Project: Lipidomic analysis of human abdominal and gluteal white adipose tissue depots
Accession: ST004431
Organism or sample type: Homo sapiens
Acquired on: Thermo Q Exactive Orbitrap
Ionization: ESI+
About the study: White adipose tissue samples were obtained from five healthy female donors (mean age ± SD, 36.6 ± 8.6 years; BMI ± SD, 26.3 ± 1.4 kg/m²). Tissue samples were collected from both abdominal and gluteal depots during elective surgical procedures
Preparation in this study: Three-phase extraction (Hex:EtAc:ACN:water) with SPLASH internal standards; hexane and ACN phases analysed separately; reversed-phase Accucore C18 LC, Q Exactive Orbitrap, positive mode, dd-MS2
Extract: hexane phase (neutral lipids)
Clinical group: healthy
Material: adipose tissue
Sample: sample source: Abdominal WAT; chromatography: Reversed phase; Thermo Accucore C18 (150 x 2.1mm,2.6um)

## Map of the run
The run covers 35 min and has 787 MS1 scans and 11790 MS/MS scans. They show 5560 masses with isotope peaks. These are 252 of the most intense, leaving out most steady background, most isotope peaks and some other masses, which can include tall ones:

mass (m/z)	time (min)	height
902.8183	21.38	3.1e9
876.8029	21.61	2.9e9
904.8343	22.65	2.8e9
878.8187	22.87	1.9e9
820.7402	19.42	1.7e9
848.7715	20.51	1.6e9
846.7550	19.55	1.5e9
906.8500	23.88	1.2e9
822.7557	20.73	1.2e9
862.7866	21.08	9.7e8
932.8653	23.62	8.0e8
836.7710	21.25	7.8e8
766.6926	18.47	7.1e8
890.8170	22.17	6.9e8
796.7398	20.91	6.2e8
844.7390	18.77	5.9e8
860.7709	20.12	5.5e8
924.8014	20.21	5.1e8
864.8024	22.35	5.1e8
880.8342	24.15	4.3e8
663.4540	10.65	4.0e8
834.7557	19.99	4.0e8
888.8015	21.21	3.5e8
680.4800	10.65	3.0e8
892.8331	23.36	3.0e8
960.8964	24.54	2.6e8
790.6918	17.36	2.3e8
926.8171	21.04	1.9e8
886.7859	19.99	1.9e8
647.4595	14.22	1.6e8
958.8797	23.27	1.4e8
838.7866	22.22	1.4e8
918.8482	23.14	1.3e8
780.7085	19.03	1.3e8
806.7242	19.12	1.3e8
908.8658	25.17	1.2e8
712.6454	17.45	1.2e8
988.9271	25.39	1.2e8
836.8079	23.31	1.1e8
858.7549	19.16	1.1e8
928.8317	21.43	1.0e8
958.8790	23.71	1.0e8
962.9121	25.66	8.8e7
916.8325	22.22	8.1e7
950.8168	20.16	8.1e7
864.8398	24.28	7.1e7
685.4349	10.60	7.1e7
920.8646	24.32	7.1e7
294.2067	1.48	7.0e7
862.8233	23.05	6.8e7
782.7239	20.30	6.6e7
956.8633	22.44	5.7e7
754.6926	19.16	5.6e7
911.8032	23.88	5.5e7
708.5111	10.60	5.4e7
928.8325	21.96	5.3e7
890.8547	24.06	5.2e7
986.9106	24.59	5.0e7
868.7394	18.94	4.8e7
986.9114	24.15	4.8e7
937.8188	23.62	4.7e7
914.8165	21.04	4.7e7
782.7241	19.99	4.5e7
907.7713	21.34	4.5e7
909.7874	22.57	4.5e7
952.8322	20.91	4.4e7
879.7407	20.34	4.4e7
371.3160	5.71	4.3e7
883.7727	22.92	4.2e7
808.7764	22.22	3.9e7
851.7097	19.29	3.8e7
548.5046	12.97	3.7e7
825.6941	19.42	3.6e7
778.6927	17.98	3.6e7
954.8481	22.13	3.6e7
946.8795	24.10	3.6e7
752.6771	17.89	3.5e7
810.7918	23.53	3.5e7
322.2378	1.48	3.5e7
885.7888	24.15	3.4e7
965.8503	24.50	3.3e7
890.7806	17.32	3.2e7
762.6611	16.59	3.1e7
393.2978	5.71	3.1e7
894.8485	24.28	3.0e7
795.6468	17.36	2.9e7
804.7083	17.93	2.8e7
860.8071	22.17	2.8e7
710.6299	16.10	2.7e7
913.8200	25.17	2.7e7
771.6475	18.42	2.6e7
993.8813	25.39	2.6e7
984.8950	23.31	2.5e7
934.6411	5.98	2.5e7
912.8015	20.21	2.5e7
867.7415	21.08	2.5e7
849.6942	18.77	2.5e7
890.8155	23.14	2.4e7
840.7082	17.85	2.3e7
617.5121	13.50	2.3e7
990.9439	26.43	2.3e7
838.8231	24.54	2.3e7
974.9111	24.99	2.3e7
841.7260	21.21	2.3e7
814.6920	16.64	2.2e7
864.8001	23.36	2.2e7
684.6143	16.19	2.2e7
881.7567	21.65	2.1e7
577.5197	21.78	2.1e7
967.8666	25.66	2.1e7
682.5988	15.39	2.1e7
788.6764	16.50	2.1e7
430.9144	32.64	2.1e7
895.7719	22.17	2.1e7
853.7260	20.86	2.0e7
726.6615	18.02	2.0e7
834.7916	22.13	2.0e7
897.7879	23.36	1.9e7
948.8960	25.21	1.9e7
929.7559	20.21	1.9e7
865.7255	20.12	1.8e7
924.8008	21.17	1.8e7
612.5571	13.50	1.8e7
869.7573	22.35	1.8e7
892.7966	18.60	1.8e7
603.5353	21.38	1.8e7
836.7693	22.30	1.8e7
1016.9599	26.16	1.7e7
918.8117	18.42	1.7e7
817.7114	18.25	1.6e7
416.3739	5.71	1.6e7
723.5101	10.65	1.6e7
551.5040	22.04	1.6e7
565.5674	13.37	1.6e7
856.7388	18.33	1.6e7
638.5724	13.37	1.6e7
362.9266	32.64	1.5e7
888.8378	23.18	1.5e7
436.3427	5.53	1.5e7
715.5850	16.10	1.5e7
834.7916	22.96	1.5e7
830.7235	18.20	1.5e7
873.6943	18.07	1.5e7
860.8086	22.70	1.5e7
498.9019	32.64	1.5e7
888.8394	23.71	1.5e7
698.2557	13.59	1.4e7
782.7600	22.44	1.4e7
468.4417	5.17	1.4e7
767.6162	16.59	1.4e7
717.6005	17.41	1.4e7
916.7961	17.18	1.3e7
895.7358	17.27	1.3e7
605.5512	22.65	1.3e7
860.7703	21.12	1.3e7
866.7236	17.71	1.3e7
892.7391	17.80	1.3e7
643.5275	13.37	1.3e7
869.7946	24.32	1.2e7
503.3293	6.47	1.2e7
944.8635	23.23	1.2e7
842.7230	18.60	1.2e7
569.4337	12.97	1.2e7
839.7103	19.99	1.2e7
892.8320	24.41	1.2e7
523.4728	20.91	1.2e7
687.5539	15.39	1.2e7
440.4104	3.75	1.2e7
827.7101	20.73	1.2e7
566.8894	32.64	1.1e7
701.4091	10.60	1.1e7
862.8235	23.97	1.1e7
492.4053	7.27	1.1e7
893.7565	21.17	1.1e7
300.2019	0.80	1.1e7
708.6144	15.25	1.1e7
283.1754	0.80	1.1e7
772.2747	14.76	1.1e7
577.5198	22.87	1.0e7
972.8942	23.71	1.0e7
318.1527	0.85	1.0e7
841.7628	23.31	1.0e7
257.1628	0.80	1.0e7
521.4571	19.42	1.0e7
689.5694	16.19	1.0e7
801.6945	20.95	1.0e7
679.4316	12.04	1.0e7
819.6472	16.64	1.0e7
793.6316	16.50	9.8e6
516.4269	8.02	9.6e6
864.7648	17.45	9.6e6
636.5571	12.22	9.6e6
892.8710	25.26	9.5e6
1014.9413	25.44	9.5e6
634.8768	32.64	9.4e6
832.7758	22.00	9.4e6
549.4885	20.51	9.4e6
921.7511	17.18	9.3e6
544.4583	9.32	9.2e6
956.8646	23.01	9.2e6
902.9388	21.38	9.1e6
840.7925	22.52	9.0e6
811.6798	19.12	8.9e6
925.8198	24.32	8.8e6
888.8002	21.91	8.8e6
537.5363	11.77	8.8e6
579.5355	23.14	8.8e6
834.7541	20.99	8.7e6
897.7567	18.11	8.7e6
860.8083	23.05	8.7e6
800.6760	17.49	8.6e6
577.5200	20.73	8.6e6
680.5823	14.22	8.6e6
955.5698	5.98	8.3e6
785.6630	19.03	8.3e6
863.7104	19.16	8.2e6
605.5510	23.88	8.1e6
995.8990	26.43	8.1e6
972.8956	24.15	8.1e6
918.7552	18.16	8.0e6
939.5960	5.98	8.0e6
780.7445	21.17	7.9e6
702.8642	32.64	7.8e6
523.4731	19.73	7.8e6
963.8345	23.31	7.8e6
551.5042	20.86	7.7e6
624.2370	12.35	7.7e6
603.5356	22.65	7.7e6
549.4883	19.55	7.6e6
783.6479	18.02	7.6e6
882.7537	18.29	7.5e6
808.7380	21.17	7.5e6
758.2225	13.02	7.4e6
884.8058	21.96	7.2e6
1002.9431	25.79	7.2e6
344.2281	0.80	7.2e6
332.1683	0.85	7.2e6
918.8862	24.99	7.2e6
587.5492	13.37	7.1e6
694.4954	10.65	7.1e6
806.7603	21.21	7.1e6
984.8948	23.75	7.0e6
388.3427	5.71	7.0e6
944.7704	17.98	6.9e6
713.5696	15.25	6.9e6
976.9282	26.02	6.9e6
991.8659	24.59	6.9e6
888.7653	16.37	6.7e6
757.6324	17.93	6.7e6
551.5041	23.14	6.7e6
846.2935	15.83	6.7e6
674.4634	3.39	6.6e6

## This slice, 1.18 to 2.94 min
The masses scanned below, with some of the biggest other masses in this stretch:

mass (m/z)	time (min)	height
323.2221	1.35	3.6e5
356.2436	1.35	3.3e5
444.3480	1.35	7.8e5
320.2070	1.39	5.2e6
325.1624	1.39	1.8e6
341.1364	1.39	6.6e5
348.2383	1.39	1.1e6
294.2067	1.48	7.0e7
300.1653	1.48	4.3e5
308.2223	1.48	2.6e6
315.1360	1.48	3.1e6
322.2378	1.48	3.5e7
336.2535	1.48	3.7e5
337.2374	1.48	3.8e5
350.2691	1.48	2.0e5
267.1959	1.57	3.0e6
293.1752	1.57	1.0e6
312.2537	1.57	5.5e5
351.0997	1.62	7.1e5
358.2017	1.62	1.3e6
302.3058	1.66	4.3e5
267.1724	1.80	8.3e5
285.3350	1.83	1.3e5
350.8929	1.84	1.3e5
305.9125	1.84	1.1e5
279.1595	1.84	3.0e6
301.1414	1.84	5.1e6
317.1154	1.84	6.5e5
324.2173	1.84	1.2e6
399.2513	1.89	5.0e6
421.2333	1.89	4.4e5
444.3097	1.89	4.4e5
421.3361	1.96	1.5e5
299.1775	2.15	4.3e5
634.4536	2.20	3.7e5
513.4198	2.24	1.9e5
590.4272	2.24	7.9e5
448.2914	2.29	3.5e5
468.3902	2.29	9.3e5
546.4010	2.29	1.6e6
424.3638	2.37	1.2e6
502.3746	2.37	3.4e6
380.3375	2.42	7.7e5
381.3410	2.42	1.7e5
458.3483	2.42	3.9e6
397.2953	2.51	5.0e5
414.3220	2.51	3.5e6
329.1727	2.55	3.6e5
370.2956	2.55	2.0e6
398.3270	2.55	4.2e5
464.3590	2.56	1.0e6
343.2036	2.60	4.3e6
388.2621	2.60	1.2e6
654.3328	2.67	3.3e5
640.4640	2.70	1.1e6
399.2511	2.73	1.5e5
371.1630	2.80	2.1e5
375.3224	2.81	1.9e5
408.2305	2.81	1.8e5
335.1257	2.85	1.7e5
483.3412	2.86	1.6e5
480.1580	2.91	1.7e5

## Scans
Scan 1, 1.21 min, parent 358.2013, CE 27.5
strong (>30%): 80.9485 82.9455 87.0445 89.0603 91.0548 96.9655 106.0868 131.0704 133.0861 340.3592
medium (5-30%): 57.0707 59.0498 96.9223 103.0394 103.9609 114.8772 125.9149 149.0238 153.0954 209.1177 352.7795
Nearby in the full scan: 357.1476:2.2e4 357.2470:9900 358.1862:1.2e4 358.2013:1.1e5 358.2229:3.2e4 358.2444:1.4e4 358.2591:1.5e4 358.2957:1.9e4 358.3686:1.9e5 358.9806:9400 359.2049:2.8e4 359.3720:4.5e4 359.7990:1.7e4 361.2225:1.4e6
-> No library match. No confident formula. Fragments with one fitting formula: 133.0861 C6H13O3+, 131.0704 C6H11O3+, 106.0868 C4H12NO2+, 103.0394 C4H7O3+, 91.0548 C7H7+, 89.0603 C4H9O2+, 87.0445 C4H7O2+, 59.0498 C3H7O+. Commonly read as 133.0861 (polyethylene glycol unit), 91.0548 (benzyl or tropylium), 89.0603 (polyethylene glycol unit), though other structures fit. The spectrum may be mixed.

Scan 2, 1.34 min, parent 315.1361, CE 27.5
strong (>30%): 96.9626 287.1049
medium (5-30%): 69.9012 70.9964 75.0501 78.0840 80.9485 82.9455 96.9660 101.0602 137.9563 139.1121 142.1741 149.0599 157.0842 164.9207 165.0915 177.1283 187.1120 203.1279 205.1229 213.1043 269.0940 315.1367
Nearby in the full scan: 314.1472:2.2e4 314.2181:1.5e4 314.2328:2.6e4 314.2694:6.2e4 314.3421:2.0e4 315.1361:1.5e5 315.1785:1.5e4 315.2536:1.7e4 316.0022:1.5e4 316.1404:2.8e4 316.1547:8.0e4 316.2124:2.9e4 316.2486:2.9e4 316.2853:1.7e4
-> Likely formula C17H24O3 ([M+K]+, ion C17H24KO3+). Another ion of the same compound would help confirm this. Estimated probability 0.76.
Annotated peaks:
- 315.1367 = precursor
- 287.1049 = C15H20KO3+ loss of C2H4
- 269.0940 = C15H18KO2+ loss of C2H6O
- 213.1043 = C13H18K+ loss of C4H6O3
- 205.1229 = C13H17O2+ loss of C4H7KO
- 187.1120 = C13H15O+ loss of C4H9KO2
- 177.1283 = C12H17O+ loss of C5H7KO2
- 165.0915 = C10H13O2+ loss of C7H11KO
- 149.0599 = C9H9O2+ loss of C8H15KO
- 139.1121 = C9H15O+ loss of C8H9KO2
- 101.0602 = C5H9O2+

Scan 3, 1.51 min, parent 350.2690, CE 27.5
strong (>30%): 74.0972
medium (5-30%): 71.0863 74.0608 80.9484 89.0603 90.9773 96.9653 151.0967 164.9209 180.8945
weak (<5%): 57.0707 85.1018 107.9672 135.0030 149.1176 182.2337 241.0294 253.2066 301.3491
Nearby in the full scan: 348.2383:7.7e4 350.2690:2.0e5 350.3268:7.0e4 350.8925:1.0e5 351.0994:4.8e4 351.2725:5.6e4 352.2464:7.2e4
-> Best ion formula, uncertain: C21H36NO3+. Estimated probability 0.88.
Annotated peaks:
- 149.1176 = C7H17O3+
- 74.0972 = C4H12N+
- 74.0608 = C3H8NO+
- 71.0863 = C5H11+
- 57.0707 = C4H9+

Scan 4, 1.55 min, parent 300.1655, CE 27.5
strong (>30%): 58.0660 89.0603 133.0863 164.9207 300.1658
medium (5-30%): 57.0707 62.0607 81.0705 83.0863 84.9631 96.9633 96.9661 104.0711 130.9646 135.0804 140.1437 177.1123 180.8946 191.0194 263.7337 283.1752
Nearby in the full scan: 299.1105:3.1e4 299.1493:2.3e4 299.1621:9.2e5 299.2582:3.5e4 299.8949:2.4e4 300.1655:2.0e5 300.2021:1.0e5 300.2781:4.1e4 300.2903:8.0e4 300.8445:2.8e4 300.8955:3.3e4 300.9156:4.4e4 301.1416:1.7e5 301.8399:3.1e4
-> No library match. No confident formula. Fragments with one fitting formula: 133.0863 C6H13O3+, 104.0711 C4H10NO2+, 89.0603 C4H9O2+, 83.0863 C6H11+, 81.0705 C6H9+, 62.0607 C2H8NO+. Commonly read as 133.0863 (polyethylene glycol unit), 89.0603 (polyethylene glycol unit), though other structures fit. The spectrum may be mixed.

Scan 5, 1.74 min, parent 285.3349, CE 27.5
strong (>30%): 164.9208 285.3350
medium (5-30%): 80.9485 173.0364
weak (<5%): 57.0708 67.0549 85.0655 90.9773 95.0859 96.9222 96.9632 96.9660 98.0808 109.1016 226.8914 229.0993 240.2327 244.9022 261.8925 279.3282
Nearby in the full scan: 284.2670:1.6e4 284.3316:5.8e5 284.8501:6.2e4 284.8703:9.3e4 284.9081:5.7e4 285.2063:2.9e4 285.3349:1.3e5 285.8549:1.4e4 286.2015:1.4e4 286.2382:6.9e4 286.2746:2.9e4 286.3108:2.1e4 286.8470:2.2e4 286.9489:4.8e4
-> Ion formula C19H42N+; adduct and structure open. What was isolated is the M+1 isotope of that ion. The spectrum may be mixed.

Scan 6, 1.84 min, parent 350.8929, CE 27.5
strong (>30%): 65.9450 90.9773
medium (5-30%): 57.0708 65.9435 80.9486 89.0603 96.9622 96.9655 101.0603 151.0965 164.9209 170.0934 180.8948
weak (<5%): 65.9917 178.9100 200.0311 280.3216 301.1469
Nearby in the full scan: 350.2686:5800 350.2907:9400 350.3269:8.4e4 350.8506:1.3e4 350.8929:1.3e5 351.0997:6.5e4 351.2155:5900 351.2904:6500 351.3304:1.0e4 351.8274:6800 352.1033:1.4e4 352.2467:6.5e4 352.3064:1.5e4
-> Reads as inorganic or metal-containing ion. Estimated probability 0.80.

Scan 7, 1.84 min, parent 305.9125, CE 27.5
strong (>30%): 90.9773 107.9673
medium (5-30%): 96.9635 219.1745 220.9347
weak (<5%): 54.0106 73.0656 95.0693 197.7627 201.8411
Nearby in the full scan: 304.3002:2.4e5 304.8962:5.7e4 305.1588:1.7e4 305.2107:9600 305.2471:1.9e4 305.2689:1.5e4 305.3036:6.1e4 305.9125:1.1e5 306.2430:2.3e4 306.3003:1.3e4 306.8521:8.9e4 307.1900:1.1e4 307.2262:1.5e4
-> Reads as inorganic or metal-containing ion. Estimated probability 0.80.

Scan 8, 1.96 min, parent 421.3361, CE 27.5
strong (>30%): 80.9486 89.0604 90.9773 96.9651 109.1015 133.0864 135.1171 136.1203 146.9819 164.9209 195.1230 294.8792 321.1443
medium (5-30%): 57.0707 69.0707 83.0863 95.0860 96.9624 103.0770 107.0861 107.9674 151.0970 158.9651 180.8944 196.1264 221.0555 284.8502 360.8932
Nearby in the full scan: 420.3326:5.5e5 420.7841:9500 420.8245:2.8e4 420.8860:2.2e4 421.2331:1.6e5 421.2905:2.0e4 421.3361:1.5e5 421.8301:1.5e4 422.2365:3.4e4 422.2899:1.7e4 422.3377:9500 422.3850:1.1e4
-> Ion formula C22H46NO6+; adduct and structure open. What was isolated is the M+1 isotope of that ion. The spectrum may be mixed.

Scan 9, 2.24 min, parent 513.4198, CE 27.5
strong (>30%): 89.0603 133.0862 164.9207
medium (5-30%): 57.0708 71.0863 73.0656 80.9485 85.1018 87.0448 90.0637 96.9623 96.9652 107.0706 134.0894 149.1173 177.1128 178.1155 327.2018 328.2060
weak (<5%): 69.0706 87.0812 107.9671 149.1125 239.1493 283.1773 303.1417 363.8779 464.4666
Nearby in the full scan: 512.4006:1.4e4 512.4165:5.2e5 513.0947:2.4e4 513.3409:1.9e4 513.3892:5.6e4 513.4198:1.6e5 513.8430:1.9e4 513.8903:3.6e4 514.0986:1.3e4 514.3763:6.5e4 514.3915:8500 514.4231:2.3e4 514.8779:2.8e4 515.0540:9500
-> Likely formula C26H54O8 ([M+NH4]+, ion C26H58NO8+). Estimated probability 0.89. Likely class: Organooxygen compounds. What was isolated is the M+1 isotope of that ion.

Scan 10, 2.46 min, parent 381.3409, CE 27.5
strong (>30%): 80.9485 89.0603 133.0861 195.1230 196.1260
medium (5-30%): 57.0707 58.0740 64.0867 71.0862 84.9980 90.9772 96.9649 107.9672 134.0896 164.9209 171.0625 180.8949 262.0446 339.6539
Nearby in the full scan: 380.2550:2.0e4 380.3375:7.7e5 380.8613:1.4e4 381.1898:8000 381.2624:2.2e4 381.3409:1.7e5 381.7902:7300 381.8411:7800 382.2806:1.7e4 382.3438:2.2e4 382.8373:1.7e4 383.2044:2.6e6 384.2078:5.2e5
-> [M+NH4]+ of C20H42O5; a weak lead is 3,6,9,12-Tetraoxatetracosan-1-ol, CCCCCCCCCCCCOCCOCCOCCOCCO or something close to it. Estimated probability 0.55. Likely class: Organooxygen compounds. What was isolated is the M+1 isotope of that ion.

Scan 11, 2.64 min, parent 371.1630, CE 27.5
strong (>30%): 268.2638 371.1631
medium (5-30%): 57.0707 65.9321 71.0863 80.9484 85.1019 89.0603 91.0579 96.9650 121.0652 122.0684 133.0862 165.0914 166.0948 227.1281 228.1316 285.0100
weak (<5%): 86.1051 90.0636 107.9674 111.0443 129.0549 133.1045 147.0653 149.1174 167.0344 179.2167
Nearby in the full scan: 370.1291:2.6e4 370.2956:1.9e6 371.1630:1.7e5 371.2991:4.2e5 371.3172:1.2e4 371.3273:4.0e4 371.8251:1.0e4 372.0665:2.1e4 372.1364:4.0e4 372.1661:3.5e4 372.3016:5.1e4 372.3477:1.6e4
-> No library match. No confident formula. Fragments with one fitting formula: 149.1174 C7H17O3+, 133.0862 C6H13O3+, 129.0549 C6H9O3+, 121.0652 C8H9O+, 111.0443 C6H7O2+, 89.0603 C4H9O2+, 85.1019 C6H13+, 71.0863 C5H11+, 57.0707 C4H9+. Commonly read as 133.0862 (polyethylene glycol unit), 89.0603 (polyethylene glycol unit), though other structures fit. The spectrum may be mixed.

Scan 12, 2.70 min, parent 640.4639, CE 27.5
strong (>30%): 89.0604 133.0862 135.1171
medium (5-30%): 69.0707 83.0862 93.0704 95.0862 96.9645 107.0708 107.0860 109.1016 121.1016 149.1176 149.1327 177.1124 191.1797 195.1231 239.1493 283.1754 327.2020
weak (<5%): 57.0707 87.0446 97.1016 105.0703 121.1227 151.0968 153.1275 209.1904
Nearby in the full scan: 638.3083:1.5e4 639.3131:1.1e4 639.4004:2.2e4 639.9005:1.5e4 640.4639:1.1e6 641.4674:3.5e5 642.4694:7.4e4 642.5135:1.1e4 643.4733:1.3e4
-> Best ion formula, uncertain: C32H66NO11+. This spectrum alone may not be enough to confirm it. Estimated probability 0.79.
Annotated peaks:
- 327.2020 = C14H31O8+
- 283.1754 = C12H27O7+
- 239.1493 = C10H23O6+
- 195.1231 = C8H19O5+
- 191.1797 = C14H23+
- 177.1124 = C8H17O4+
- 153.1275 = C10H17O+
- 149.1327 = C11H17+
- 149.1176 = C7H17O3+
- 133.0862 = C6H13O3+
- 109.1016 = C8H13+
- 107.0860 = C8H11+
- 107.0708 = C4H11O3+
- 105.0703 = C8H9+
- 95.0862 = C7H11+
- 93.0704 = C7H9+
- 89.0604 = C4H9O2+
- 83.0862 = C6H11+
- 69.0707 = C5H9+
- 57.0707 = C4H9+

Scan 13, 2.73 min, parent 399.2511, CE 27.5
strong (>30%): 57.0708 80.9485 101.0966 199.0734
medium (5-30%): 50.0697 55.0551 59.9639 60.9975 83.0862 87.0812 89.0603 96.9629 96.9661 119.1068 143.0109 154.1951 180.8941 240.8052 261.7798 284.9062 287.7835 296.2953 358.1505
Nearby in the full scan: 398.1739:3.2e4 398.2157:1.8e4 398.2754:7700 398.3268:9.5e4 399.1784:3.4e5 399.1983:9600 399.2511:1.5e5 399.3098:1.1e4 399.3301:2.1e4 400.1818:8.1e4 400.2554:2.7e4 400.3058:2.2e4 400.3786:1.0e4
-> Likely Tri(butoxyethyl)phosphate, CCCCOCCOP(=O)(OCCOCCCC)OCCOCCCC (C18H39O7P, [M+H]+). Estimated probability 0.78. Likely class: Organic phosphoric acids and derivatives. The spectrum may be mixed.
Structure candidates for C18H39O7P [M+H]+, most likely first:
- Tri(butoxyethyl)phosphate, CCCCOCCOP(=O)(OCCOCCCC)OCCOCCCC, p=0.78
- something else, p=0.22
Annotated peaks:
- 199.0734 = C6H16O5P+
- 143.0109 = C2H8O5P+
- 119.1068 = C6H15O2+ (piece *OCCOCCCC)
- 101.0966 = C6H13O+ (piece *CCOCCCC)
- 89.0603 = C4H9O2+
- 87.0812 = C5H11O+ (piece *COCCCC)
- 83.0862 = C6H11+
- 57.0708 = C4H9+ (piece *CCCC)
- 55.0551 = C4H7+

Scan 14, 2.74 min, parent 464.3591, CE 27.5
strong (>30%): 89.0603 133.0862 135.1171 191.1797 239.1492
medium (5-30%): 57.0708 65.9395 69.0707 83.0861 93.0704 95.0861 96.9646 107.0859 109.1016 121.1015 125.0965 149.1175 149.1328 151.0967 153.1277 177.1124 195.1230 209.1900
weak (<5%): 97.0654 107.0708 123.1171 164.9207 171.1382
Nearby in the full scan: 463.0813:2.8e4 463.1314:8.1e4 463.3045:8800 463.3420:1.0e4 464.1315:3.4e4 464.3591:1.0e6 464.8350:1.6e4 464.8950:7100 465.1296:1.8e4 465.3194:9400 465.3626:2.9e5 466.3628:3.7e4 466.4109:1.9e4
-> Best ion formula, uncertain: C24H50NO7+. This spectrum alone may not be enough to confirm it. Estimated probability 0.81.
Structure candidates for C24H46O7 [M+NH4]+, most likely first:
- Tetraethylene glycol di(2-ethylhexanoate), CCCCC(CC)C(=O)OCCOCCOCCOCCOC(=O)C(CC)CCCC, p=0.48
- 2-[2-[2-(2-octanoyloxyethoxy)ethoxy]ethoxy]ethyl octanoate, CCCCCCCC(=O)OCCOCCOCCOCCOC(=O)CCCCCCC, p=0.03
- something else, p=0.49
Annotated peaks:
- 239.1492 = C10H23O6+
- 209.1900 = C14H25O+
- 195.1230 = C8H19O5+
- 191.1797 = C14H23+
- 171.1382 = C10H19O2+
- 153.1277 = C10H17O+
- 151.0967 = C6H15O4+
- 149.1328 = C11H17+
- 149.1175 = C7H17O3+
- 125.0965 = C8H13O+
- 109.1016 = C8H13+
- 107.0859 = C8H11+
- 107.0708 = C4H11O3+
- 97.0654 = C6H9O+
- 95.0861 = C7H11+
- 93.0704 = C7H9+
- 83.0861 = C6H11+
- 69.0707 = C5H9+
- 57.0708 = C4H9+

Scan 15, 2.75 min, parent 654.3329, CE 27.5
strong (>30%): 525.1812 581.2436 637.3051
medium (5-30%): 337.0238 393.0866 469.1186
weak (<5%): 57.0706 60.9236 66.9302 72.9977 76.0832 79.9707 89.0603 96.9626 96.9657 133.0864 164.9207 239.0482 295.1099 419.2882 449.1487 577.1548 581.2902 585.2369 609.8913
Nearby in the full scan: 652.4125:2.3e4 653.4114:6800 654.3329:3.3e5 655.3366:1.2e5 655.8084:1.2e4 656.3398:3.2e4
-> Best ion formula, uncertain: C33H54NO8P2+. Estimated probability 0.58.
Structure candidates for C33H50O8P2 [M+NH4]+, most likely first:
- CC(C)(C)c1ccc(OP2(=O)OCC3(CO2)COP(=O)(Oc2ccc(C(C)(C)C)cc2C(C)(C)C)OC3)c(C(C)(C)C)c1, p=0.29
- something else, p=0.71
Annotated peaks:
- 581.2436 = C29H43O8P2+ loss of C4H11N
- 525.1812 = C25H35O8P2+ loss of C8H19N
- 469.1186 = C21H27O8P2+ loss of C12H27N
- 393.0866 = C15H23O8P2+

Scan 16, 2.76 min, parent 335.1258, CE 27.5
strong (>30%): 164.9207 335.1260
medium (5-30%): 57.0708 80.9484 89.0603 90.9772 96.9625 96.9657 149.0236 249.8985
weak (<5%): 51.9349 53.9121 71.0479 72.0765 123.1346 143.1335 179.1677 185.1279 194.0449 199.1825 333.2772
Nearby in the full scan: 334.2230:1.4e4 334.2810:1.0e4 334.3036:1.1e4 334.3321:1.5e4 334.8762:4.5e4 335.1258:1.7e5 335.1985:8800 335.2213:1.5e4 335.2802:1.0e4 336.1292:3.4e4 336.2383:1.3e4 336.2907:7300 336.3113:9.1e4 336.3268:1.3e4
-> Ion formula C19H20NaO4+; adduct and structure open. Another ion of the same compound would help confirm this. Much of the strong signal is not assigned to this ion.

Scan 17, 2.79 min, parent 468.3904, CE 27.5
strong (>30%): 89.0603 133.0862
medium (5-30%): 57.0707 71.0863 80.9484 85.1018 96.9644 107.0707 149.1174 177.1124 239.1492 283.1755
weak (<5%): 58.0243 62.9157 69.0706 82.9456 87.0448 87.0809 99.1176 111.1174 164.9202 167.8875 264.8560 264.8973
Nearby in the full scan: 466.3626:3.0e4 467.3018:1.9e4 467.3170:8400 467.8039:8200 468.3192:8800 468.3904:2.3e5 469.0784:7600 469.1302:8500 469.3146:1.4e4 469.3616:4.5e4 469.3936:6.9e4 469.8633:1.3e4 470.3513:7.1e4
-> Likely formula C24H50O7 ([M+NH4]+, ion C24H54NO7+). Estimated probability 0.76. Likely class: Organooxygen compounds.
Structure candidates for C24H50O7 [M+NH4]+, most likely first:
- Hexaethylene glycol monododecyl ether, CCCCCCCCCCCCOCCOCCOCCOCCOCCOCCO, p=0.36
- something else, p=0.64
Annotated peaks:
- 283.1755 = C12H27O7+ loss of C12H27N
- 239.1492 = C10H23O6+
- 149.1174 = C7H17O3+
- 107.0707 = C4H11O3+
- 99.1176 = C7H15+
- 87.0448 = C4H7O2+
- 85.1018 = C6H13+
- 71.0863 = C5H11+
- 57.0707 = C4H9+

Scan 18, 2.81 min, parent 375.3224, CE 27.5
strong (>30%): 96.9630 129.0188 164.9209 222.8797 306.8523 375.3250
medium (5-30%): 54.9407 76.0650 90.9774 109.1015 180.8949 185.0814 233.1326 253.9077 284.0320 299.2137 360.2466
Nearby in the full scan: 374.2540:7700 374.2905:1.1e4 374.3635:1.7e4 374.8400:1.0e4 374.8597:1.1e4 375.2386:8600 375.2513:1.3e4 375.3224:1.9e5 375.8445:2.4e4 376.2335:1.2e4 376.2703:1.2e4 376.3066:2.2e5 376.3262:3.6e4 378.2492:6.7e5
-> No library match. No confident formula. Fragments with one fitting formula: 129.0188 C5H5O4+, 109.1015 C8H13+.

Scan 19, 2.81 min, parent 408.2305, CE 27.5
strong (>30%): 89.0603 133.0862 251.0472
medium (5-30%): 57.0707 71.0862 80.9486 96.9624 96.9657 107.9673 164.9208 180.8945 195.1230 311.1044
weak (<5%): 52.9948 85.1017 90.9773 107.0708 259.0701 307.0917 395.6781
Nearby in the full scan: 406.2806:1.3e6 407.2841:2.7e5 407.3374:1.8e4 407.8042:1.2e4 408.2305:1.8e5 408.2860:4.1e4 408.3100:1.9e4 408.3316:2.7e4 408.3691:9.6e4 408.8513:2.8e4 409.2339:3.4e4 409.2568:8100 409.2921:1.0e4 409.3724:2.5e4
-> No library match. No confident formula. Fragments with one fitting formula: 133.0862 C6H13O3+, 89.0603 C4H9O2+, 71.0862 C5H11+. Commonly read as 133.0862 (polyethylene glycol unit), 89.0603 (polyethylene glycol unit), though other structures fit. The spectrum may be mixed.

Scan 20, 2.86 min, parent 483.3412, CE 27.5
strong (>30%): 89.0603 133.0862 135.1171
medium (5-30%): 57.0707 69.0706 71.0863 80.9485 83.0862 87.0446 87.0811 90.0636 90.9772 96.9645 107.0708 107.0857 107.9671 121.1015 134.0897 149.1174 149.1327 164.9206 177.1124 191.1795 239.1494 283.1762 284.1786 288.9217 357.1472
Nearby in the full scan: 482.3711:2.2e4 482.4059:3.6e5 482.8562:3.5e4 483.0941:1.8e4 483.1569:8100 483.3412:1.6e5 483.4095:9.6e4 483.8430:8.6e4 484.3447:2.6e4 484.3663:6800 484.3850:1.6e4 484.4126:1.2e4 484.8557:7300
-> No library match. No confident formula. Fragments with one fitting formula: 149.1327 C11H17+, 149.1174 C7H17O3+, 133.0862 C6H13O3+, 107.0857 C8H11+, 107.0708 C4H11O3+, 89.0603 C4H9O2+, 87.0811 C5H11O+, 87.0446 C4H7O2+, 83.0862 C6H11+, 71.0863 C5H11+, 69.0706 C5H9+. Commonly read as 133.0862 (polyethylene glycol unit), 89.0603 (polyethylene glycol unit), though other structures fit. The spectrum may be mixed.

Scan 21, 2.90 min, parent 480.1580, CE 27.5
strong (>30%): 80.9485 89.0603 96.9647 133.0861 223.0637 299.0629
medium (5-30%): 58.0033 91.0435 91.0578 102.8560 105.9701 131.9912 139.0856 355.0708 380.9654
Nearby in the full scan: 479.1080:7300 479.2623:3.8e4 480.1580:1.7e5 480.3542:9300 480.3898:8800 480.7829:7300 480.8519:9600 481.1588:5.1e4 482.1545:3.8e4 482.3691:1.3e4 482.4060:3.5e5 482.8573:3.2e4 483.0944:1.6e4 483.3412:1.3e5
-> Reads as siloxane background ion. Estimated probability 0.73.

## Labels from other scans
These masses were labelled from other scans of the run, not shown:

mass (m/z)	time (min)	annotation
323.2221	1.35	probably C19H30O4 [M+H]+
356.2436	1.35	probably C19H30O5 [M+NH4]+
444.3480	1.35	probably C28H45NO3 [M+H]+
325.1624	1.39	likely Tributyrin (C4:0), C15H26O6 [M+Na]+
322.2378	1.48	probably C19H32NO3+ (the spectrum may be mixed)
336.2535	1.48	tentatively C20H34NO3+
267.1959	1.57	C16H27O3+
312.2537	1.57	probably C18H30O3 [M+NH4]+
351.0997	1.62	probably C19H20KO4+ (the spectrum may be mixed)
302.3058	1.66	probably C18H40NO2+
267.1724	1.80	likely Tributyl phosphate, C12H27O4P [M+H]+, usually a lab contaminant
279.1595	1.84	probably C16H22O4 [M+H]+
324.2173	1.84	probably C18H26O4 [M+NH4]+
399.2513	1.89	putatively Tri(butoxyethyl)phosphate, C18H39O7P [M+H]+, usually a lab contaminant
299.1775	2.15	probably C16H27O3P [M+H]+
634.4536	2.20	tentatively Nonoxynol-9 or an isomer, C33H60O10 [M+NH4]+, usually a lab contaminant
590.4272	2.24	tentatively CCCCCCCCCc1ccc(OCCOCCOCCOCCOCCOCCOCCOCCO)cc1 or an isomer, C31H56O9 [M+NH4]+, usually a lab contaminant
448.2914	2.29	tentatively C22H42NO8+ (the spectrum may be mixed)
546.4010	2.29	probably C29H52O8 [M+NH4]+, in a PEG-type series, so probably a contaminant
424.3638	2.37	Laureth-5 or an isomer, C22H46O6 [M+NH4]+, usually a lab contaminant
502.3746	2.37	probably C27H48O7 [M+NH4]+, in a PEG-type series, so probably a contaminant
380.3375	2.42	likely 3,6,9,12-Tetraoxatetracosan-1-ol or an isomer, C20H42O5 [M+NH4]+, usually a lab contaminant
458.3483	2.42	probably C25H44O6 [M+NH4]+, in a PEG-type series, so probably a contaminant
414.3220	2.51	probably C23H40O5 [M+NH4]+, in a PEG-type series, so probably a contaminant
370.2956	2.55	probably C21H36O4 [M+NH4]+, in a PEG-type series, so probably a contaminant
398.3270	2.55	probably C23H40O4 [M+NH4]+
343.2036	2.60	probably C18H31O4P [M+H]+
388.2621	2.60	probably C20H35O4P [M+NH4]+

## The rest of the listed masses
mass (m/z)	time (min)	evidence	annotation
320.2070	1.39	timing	probably [M+NH4]+ of the molecule that gives 325.1624 (likely Tributyrin (C4:0))
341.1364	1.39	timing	probably [M+K]+ of the molecule that gives 325.1624 (likely Tributyrin (C4:0))
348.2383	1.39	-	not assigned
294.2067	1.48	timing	probably [M+NH4]+ of the molecule that gives 315.1360 (C17H24O3)
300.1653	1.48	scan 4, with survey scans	probably an isotope peak of 299.1619
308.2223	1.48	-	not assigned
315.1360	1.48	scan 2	probably C17H24O3 [M+K]+
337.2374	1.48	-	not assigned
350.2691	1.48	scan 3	tentatively C21H36NO3+
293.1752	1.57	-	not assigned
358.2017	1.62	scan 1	not assigned
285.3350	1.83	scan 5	perhaps an isotope peak of C19H42N+
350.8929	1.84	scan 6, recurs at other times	probably an inorganic or metal-containing ion (perhaps background, or a peak's tail)
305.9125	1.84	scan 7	probably an inorganic or metal-containing ion
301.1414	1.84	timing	probably [M+Na]+ of the molecule that gives 279.1595 (C16H22O4)
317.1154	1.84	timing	probably [M+K]+ of the molecule that gives 279.1595 (C16H22O4)
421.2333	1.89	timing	probably [M+Na]+ of the molecule that gives 399.2513 (putatively Tri(butoxyethyl)phosphate), usually a lab contaminant
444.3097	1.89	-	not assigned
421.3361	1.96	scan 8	perhaps an isotope peak of C22H46NO6+
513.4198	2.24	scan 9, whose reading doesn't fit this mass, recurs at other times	not assigned (perhaps background, or a peak's tail)
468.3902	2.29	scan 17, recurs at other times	probably C24H50O7 [M+NH4]+ (perhaps background, or a peak's tail)
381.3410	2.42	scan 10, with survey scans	probably an isotope peak of 380.3375
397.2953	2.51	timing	probably [M+H]+ of the molecule that gives 414.3220 (C23H40O5), in a PEG-type series, so probably a contaminant
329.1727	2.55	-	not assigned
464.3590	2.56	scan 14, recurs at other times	tentatively C24H50NO7+ (perhaps background, or a peak's tail)
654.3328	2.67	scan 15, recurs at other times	tentatively C33H54NO8P2+ (perhaps background, or a peak's tail)
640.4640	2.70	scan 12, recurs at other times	tentatively C32H66NO11+ (perhaps background, or a peak's tail)
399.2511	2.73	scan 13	likely Tri(butoxyethyl)phosphate, C18H39O7P [M+H]+ (the spectrum may be mixed), usually a lab contaminant
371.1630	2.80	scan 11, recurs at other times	not assigned (perhaps background, or a peak's tail)
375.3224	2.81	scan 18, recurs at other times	not assigned (perhaps background, or a peak's tail)
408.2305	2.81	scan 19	not assigned
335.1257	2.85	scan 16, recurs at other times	probably C19H20NaO4+ (the spectrum may be mixed) (perhaps background, or a peak's tail)
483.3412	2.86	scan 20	not assigned
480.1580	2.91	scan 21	probably a siloxane background ion

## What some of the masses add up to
- At 1.39 min, 3 masses probably come from one molecule, likely Tributyrin (C4:0) (C15H26O6): 325.1624 [M+Na]+, 320.2070 [M+NH4]+ and 341.1364 [M+K]+.
- At 1.48 min, 2 masses probably come from one molecule, C17H24O3: 315.1360 [M+K]+ and 294.2067 [M+NH4]+.
- At 1.84 min, 3 masses probably come from one molecule, C16H22O4: 279.1595 [M+H]+, 301.1414 [M+Na]+ and 317.1154 [M+K]+.
- At 1.89 min, 2 masses probably come from one molecule, putatively Tri(butoxyethyl)phosphate (C18H39O7P), usually a lab contaminant: 399.2513 [M+H]+ and 421.2333 [M+Na]+.
- At 2.51 min, 2 masses probably come from one molecule, C23H40O5, in a PEG-type series, so probably a contaminant: 414.3220 [M+NH4]+ and 397.2953 [M+H]+.